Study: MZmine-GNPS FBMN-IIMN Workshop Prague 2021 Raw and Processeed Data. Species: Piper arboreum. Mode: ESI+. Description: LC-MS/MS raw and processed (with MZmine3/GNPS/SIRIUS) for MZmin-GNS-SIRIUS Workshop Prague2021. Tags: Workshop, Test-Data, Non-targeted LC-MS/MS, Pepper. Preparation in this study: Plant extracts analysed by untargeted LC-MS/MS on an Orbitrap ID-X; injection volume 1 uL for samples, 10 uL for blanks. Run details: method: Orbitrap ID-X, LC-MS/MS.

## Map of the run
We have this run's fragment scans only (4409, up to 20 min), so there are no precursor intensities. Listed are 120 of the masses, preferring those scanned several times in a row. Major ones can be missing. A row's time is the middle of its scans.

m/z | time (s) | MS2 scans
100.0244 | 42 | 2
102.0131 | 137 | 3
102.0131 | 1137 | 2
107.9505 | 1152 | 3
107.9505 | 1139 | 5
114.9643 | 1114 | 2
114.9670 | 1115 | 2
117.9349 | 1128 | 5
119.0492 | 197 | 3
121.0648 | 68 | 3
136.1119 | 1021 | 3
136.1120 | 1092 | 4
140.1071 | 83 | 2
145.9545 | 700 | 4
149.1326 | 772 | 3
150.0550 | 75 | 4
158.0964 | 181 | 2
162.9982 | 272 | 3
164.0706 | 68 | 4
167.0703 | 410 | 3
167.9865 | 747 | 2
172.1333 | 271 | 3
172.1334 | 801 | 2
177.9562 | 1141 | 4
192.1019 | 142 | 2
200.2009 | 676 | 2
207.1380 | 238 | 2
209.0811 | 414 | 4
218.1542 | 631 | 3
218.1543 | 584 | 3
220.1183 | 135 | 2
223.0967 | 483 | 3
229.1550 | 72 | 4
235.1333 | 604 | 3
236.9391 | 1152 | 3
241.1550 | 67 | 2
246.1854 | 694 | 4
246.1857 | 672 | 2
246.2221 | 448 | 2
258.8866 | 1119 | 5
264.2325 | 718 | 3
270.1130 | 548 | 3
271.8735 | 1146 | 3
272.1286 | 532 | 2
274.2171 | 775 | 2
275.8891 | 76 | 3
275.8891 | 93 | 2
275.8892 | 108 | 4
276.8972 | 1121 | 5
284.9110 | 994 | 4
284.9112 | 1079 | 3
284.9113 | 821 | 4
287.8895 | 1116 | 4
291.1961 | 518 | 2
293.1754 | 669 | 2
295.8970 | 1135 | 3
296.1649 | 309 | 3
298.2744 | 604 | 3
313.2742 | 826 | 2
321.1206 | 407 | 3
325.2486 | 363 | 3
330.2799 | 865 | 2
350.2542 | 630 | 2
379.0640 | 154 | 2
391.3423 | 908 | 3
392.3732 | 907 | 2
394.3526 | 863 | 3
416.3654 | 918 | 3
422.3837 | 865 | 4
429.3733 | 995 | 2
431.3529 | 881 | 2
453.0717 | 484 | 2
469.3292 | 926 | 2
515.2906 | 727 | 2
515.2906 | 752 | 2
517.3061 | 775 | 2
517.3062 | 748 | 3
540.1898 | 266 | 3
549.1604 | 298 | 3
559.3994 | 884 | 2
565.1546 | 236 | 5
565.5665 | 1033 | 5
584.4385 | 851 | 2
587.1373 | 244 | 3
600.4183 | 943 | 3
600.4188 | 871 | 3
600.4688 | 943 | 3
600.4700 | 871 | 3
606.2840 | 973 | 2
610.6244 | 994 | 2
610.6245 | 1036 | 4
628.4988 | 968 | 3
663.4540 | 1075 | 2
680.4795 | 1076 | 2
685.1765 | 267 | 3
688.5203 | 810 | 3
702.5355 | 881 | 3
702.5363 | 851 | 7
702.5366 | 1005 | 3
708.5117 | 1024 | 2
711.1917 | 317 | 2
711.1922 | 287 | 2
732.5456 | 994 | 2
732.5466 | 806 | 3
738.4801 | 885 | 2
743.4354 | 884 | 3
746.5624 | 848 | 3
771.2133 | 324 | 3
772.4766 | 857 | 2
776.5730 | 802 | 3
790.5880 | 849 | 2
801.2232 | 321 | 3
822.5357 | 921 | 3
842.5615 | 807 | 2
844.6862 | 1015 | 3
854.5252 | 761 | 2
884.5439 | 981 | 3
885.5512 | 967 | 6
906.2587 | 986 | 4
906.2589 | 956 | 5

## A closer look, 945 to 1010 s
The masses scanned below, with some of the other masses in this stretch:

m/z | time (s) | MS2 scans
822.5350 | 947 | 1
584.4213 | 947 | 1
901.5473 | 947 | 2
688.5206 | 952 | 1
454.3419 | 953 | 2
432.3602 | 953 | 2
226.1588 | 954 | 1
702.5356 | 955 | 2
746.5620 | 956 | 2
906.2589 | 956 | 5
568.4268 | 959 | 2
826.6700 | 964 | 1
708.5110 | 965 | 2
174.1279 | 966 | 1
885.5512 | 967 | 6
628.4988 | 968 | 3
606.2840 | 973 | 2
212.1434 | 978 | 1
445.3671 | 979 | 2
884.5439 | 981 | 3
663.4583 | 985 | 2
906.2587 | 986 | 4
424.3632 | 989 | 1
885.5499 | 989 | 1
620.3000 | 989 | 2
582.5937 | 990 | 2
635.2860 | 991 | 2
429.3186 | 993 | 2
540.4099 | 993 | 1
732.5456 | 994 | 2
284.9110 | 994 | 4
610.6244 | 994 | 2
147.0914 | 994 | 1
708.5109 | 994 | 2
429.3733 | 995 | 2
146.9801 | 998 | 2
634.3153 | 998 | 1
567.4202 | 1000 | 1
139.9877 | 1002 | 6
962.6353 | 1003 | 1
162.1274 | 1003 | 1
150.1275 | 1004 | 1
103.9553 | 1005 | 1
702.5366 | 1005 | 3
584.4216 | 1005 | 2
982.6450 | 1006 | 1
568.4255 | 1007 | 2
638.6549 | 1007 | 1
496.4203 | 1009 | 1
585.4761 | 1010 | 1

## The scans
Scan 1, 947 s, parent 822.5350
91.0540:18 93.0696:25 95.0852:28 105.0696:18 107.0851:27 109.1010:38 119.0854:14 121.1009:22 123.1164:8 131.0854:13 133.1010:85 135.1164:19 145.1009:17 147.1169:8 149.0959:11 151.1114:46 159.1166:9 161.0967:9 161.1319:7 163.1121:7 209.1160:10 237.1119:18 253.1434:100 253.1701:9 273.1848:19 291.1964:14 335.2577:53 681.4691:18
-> Small ions: 161.1319 C12H17+, 159.1166 C12H15+, 151.1114 C10H15O+, 149.0959 C10H13O+, 147.1169 C11H15+, 145.1009 C11H13+, 135.1164 C10H15+, 133.1010 C10H13+, 131.0854 C10H11+, 123.1164 C9H15+, 121.1009 C9H13+, 119.0854 C9H11+, 109.1010 C8H13+, 107.0851 C8H11+, 105.0696 C8H9+, 95.0852 C7H11+, 93.0696 C7H9+, 91.0540 C7H7+.

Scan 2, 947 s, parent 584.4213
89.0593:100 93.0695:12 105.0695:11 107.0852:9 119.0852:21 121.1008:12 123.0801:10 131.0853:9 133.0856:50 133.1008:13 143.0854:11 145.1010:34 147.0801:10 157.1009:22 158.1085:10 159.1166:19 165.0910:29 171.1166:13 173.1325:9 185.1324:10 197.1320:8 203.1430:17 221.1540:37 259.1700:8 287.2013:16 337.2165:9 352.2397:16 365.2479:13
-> Small ions: 173.1325 C13H17+, 171.1166 C13H15+, 165.0910 C10H13O2+, 159.1166 C12H15+, 157.1009 C12H13+, 145.1010 C11H13+, 143.0854 C11H11+, 133.1008 C10H13+, 133.0856 C6H13O3+, 131.0853 C10H11+, 123.0801 C8H11O+, 121.1008 C9H13+, 119.0852 C9H11+, 107.0852 C8H11+, 105.0695 C8H9+, 93.0695 C7H9+, 89.0593 C4H9O2+.

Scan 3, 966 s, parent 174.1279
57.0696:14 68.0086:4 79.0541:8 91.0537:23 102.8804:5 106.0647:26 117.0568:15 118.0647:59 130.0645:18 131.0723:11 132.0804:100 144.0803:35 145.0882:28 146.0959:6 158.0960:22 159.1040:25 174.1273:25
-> 2,2,4-Trimethyl-1,2-dihydroquinoline, C12H15N, [M+H]+, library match (level 2). SMILES CC1=CC(C)(C)Nc2ccccc21 No standard was run, so an isomer is possible. Class: Quinolines and derivatives.
Peaks: 174.1273: C12H16N+ precursor | 159.1040: C11H13N+• | 158.0960: C11H12N+ loss of CH4 | 146.0959: C10H12N+ loss of C2H4 | 145.0882: C10H11N+• | 144.0803: C10H10N+ loss of C2H6 | 132.0804: C9H10N+ loss of C3H6 | 131.0723: C9H9N+• | 130.0645: C9H8N+ loss of C3H8 | 118.0647: C8H8N+ loss of C4H8 | 117.0568: C8H7N+• | 106.0647: C7H8N+ loss of C5H8 | 91.0537: C7H7+ loss of C5H9N | 79.0541: C6H7+ loss of C6H9N | 57.0696: C4H9+

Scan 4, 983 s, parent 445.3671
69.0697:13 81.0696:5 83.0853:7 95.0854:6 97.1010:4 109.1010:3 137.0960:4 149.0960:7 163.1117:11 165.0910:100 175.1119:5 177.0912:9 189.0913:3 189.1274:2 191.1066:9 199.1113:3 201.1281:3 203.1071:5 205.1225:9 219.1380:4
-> Ion formula C29H49O3+; adduct and structure open. Likely class: Prenol lipids.
Peaks: 205.1225: C13H17O2+ | 191.1066: C12H15O2+ | 177.0912: C11H13O2+ | 175.1119: C12H15O+ | 165.0910: C10H13O2+ | 163.1117: C11H15O+ | 149.0960: C10H13O+ | 137.0960: C9H13O+ | 97.1010: C7H13+ | 95.0854: C7H11+ | 83.0853: C6H11+ | 81.0696: C6H9+ | 69.0697: C5H9+

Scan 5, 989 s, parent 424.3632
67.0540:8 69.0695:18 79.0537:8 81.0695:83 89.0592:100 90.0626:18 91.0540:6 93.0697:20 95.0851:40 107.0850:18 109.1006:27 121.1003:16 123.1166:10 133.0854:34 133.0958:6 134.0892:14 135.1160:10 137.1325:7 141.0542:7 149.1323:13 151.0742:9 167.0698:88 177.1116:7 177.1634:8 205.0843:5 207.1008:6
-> Likely Laureth-5, CCCCCCCCCCCCOCCOCCOCCOCCOCCO or a close isomer (C22H46O6, [M+NH4]+). Likely class: Organooxygen compounds. A better scan would help confirm this.
Peaks: 177.1634: C13H21+ | 151.0742: C9H11O2+ | 149.1323: C11H17+ | 141.0542: C7H9O3+ | 137.1325: C10H17+ | 135.1160: C10H15+ | 123.1166: C9H15+ | 121.1003: C9H13+ | 109.1006: C8H13+ | 107.0850: C8H11+ | 95.0851: C7H11+ | 93.0697: C7H9+ | 91.0540: C7H7+ | 81.0695: C6H9+ | 79.0537: C6H7+ | 69.0695: C5H9+ | 67.0540: C5H7+
Structure candidates for C22H46O6 [M+NH4]+, most likely first: Laureth-5, CCCCCCCCCCCCOCCOCCOCCOCCOCCO: 0.44 | CCCCCCCCCCC(C)OCCOCCOCCOCCOCCO: 0.15 | CCCCCCCCCC(CC)OCCOCCOCCOCCOCCO: 0.08 | CCCCCCCC(CCCC)OCCOCCOCCOCCOCCO: 0.04 | none of these: 0.29

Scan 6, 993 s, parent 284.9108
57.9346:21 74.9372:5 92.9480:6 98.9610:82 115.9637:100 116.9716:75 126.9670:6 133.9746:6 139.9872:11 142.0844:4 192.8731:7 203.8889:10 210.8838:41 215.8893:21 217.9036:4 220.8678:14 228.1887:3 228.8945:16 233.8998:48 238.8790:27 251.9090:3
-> Likely inorganic or metal-containing ion.

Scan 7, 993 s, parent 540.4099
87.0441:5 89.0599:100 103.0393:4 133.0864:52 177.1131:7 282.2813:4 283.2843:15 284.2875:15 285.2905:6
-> Small ions: 89.0599 C4H9O2+, 87.0441 C4H7O2+.

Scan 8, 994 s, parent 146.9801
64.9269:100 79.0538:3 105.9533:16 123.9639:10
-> Likely inorganic or metal-containing ion. A better scan would help confirm this.

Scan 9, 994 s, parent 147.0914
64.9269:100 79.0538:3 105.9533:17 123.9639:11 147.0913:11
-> Best ion formula, uncertain: C9H11N2+. This spectrum alone may not be enough to confirm it. Much of the strong signal is not assigned to this ion.

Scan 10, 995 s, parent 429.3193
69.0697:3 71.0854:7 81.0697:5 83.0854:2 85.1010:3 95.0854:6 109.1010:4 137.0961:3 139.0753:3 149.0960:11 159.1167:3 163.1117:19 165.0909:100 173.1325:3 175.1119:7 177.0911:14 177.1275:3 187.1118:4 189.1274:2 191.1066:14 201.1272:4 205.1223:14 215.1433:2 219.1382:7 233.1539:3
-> Elutes with scan 5, and the two masses fit one molecule, C22H46O6, as [M+NH4]+ there and [M+Na]+ here. From this scan alone: Small ions: 165.0909 C10H13O2+, 163.1117 C11H15O+, 149.0960 C10H13O+, 95.0854 C7H11+, 81.0697 C6H9+, 71.0854 C5H11+. Candidate ion formulas, none certain: C22H46NaO6+ 0.12.

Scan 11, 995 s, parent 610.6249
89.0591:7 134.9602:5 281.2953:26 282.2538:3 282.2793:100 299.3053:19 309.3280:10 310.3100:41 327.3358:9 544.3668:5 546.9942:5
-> Candidate ion formulas, none certain: C38H80N3O2+ 0.82. If right, neutral C38H79N3O2, [M+H]+. Under C38H80N3O2+: fragment formulas: 327.3358 C20H43N2O+, 310.3100 C20H40NO+, 299.3053 C18H39N2O+, 282.2793 C18H36NO+, 281.2953 C18H37N2+.

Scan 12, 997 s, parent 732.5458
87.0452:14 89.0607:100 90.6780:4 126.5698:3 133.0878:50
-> Best ion formula, uncertain: C36H78NO13+. A better scan would help confirm this.

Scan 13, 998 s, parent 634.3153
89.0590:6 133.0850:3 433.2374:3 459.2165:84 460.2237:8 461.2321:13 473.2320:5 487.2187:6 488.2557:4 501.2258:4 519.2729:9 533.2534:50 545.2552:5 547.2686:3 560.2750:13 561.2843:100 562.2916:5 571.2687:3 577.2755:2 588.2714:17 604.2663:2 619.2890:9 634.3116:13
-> Precursor loses C2H6O to 588.2714. Small ions: 89.0590 C4H9O2+.

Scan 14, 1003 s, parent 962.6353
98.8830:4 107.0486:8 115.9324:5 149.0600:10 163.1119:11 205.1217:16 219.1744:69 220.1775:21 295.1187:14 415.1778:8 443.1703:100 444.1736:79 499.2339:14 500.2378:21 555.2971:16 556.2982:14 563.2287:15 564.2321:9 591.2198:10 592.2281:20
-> Best ion formula, uncertain: C57H88NO11+.
Peaks: 592.2281: C33H36O10+• | 555.2971: C35H41NO5+• | 499.2339: C31H33NO5+• | 444.1736: C34H22N+ | 443.1703: C24H27O8+ | 295.1187: C18H17NO3+• | 219.1744: C15H23O+ | 205.1217: C13H17O2+ | 163.1119: C11H15O+ | 149.0600: C9H9O2+ | 107.0486: C7H7O+

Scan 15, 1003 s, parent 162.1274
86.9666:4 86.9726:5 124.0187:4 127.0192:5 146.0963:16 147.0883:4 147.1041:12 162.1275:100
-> Ion formula C11H16N+; adduct and structure open. A better scan would help confirm this.
Peaks: 162.1275: C11H16N+ precursor | 147.1041: C10H13N+• | 146.0963: C10H12N+ loss of CH4

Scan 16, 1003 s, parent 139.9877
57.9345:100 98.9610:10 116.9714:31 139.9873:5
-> Likely inorganic or metal-containing ion.

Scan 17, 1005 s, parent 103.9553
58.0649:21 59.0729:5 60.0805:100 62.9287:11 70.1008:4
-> No confident match or formula.

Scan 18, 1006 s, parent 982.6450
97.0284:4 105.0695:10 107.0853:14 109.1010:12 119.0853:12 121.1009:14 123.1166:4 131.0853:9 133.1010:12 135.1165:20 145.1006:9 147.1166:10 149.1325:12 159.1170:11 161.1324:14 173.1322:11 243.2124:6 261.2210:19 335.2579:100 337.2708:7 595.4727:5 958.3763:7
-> Small ions: 173.1322 C13H17+, 161.1324 C12H17+, 159.1170 C12H15+, 149.1325 C11H17+, 147.1166 C11H15+, 145.1006 C11H13+, 135.1165 C10H15+, 133.1010 C10H13+, 131.0853 C10H11+, 121.1009 C9H13+, 119.0853 C9H11+, 109.1010 C8H13+, 107.0853 C8H11+, 105.0695 C8H9+.

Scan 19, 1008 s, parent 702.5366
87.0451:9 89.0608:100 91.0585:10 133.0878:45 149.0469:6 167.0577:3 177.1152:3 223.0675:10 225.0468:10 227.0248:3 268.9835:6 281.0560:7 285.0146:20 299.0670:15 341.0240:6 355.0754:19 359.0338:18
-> Best ion formula, uncertain: C35H76NO12+. A better scan would help confirm this.

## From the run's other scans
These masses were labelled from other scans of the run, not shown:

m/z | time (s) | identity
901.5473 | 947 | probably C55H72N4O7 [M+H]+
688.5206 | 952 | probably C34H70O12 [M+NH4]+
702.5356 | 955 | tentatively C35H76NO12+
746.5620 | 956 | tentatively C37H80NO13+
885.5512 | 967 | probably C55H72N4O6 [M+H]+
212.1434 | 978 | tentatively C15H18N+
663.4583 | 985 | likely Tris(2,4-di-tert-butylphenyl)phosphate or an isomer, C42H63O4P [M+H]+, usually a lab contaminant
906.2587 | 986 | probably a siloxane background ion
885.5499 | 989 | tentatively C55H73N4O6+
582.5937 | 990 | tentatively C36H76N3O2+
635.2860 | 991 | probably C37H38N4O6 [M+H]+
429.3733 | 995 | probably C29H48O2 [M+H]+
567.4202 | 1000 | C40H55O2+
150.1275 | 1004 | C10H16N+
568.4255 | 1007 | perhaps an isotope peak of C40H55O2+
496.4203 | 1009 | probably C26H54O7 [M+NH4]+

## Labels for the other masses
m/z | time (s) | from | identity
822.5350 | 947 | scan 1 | unlabelled
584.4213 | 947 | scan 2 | unlabelled
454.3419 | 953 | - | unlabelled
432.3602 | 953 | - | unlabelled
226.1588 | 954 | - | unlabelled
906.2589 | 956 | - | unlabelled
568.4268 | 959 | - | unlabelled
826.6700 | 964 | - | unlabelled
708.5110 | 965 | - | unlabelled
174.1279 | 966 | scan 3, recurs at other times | putatively 2,2,4-Trimethyl-1,2-dihydroquinoline, C12H15N [M+H]+, usually a lab contaminant (perhaps background, or a peak's tail)
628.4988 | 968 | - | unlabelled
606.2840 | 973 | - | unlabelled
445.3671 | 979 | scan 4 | C29H49O3+
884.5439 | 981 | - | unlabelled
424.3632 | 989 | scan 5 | likely Laureth-5 or an isomer, C22H46O6 [M+NH4]+, usually a lab contaminant
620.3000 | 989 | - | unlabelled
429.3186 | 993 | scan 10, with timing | probably [M+Na]+ of the molecule that gives 424.3632 (likely Laureth-5 or an isomer), usually a lab contaminant
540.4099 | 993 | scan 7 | unlabelled
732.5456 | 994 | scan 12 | tentatively C36H78NO13+
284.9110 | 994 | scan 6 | probably an inorganic or metal-containing ion
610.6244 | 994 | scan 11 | unlabelled
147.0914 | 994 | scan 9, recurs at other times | tentatively C9H11N2+ (the spectrum may be mixed) (perhaps background, or a peak's tail)
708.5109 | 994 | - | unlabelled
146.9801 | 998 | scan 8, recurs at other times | probably an inorganic or metal-containing ion (perhaps background, or a peak's tail)
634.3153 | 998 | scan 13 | unlabelled
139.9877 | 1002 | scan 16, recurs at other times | probably an inorganic or metal-containing ion (perhaps background, or a peak's tail)
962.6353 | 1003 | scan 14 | tentatively C57H88NO11+
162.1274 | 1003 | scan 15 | probably C11H16N+
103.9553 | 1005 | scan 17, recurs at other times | unlabelled (perhaps background, or a peak's tail)
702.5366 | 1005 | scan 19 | tentatively C35H76NO12+
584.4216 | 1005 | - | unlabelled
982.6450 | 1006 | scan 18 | unlabelled
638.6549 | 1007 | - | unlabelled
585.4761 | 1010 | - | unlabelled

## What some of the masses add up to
- At 989 s, 2 masses probably come from one molecule, likely Laureth-5 or an isomer (C22H46O6), usually a lab contaminant: 424.3632 [M+NH4]+ and 429.3186 [M+Na]+.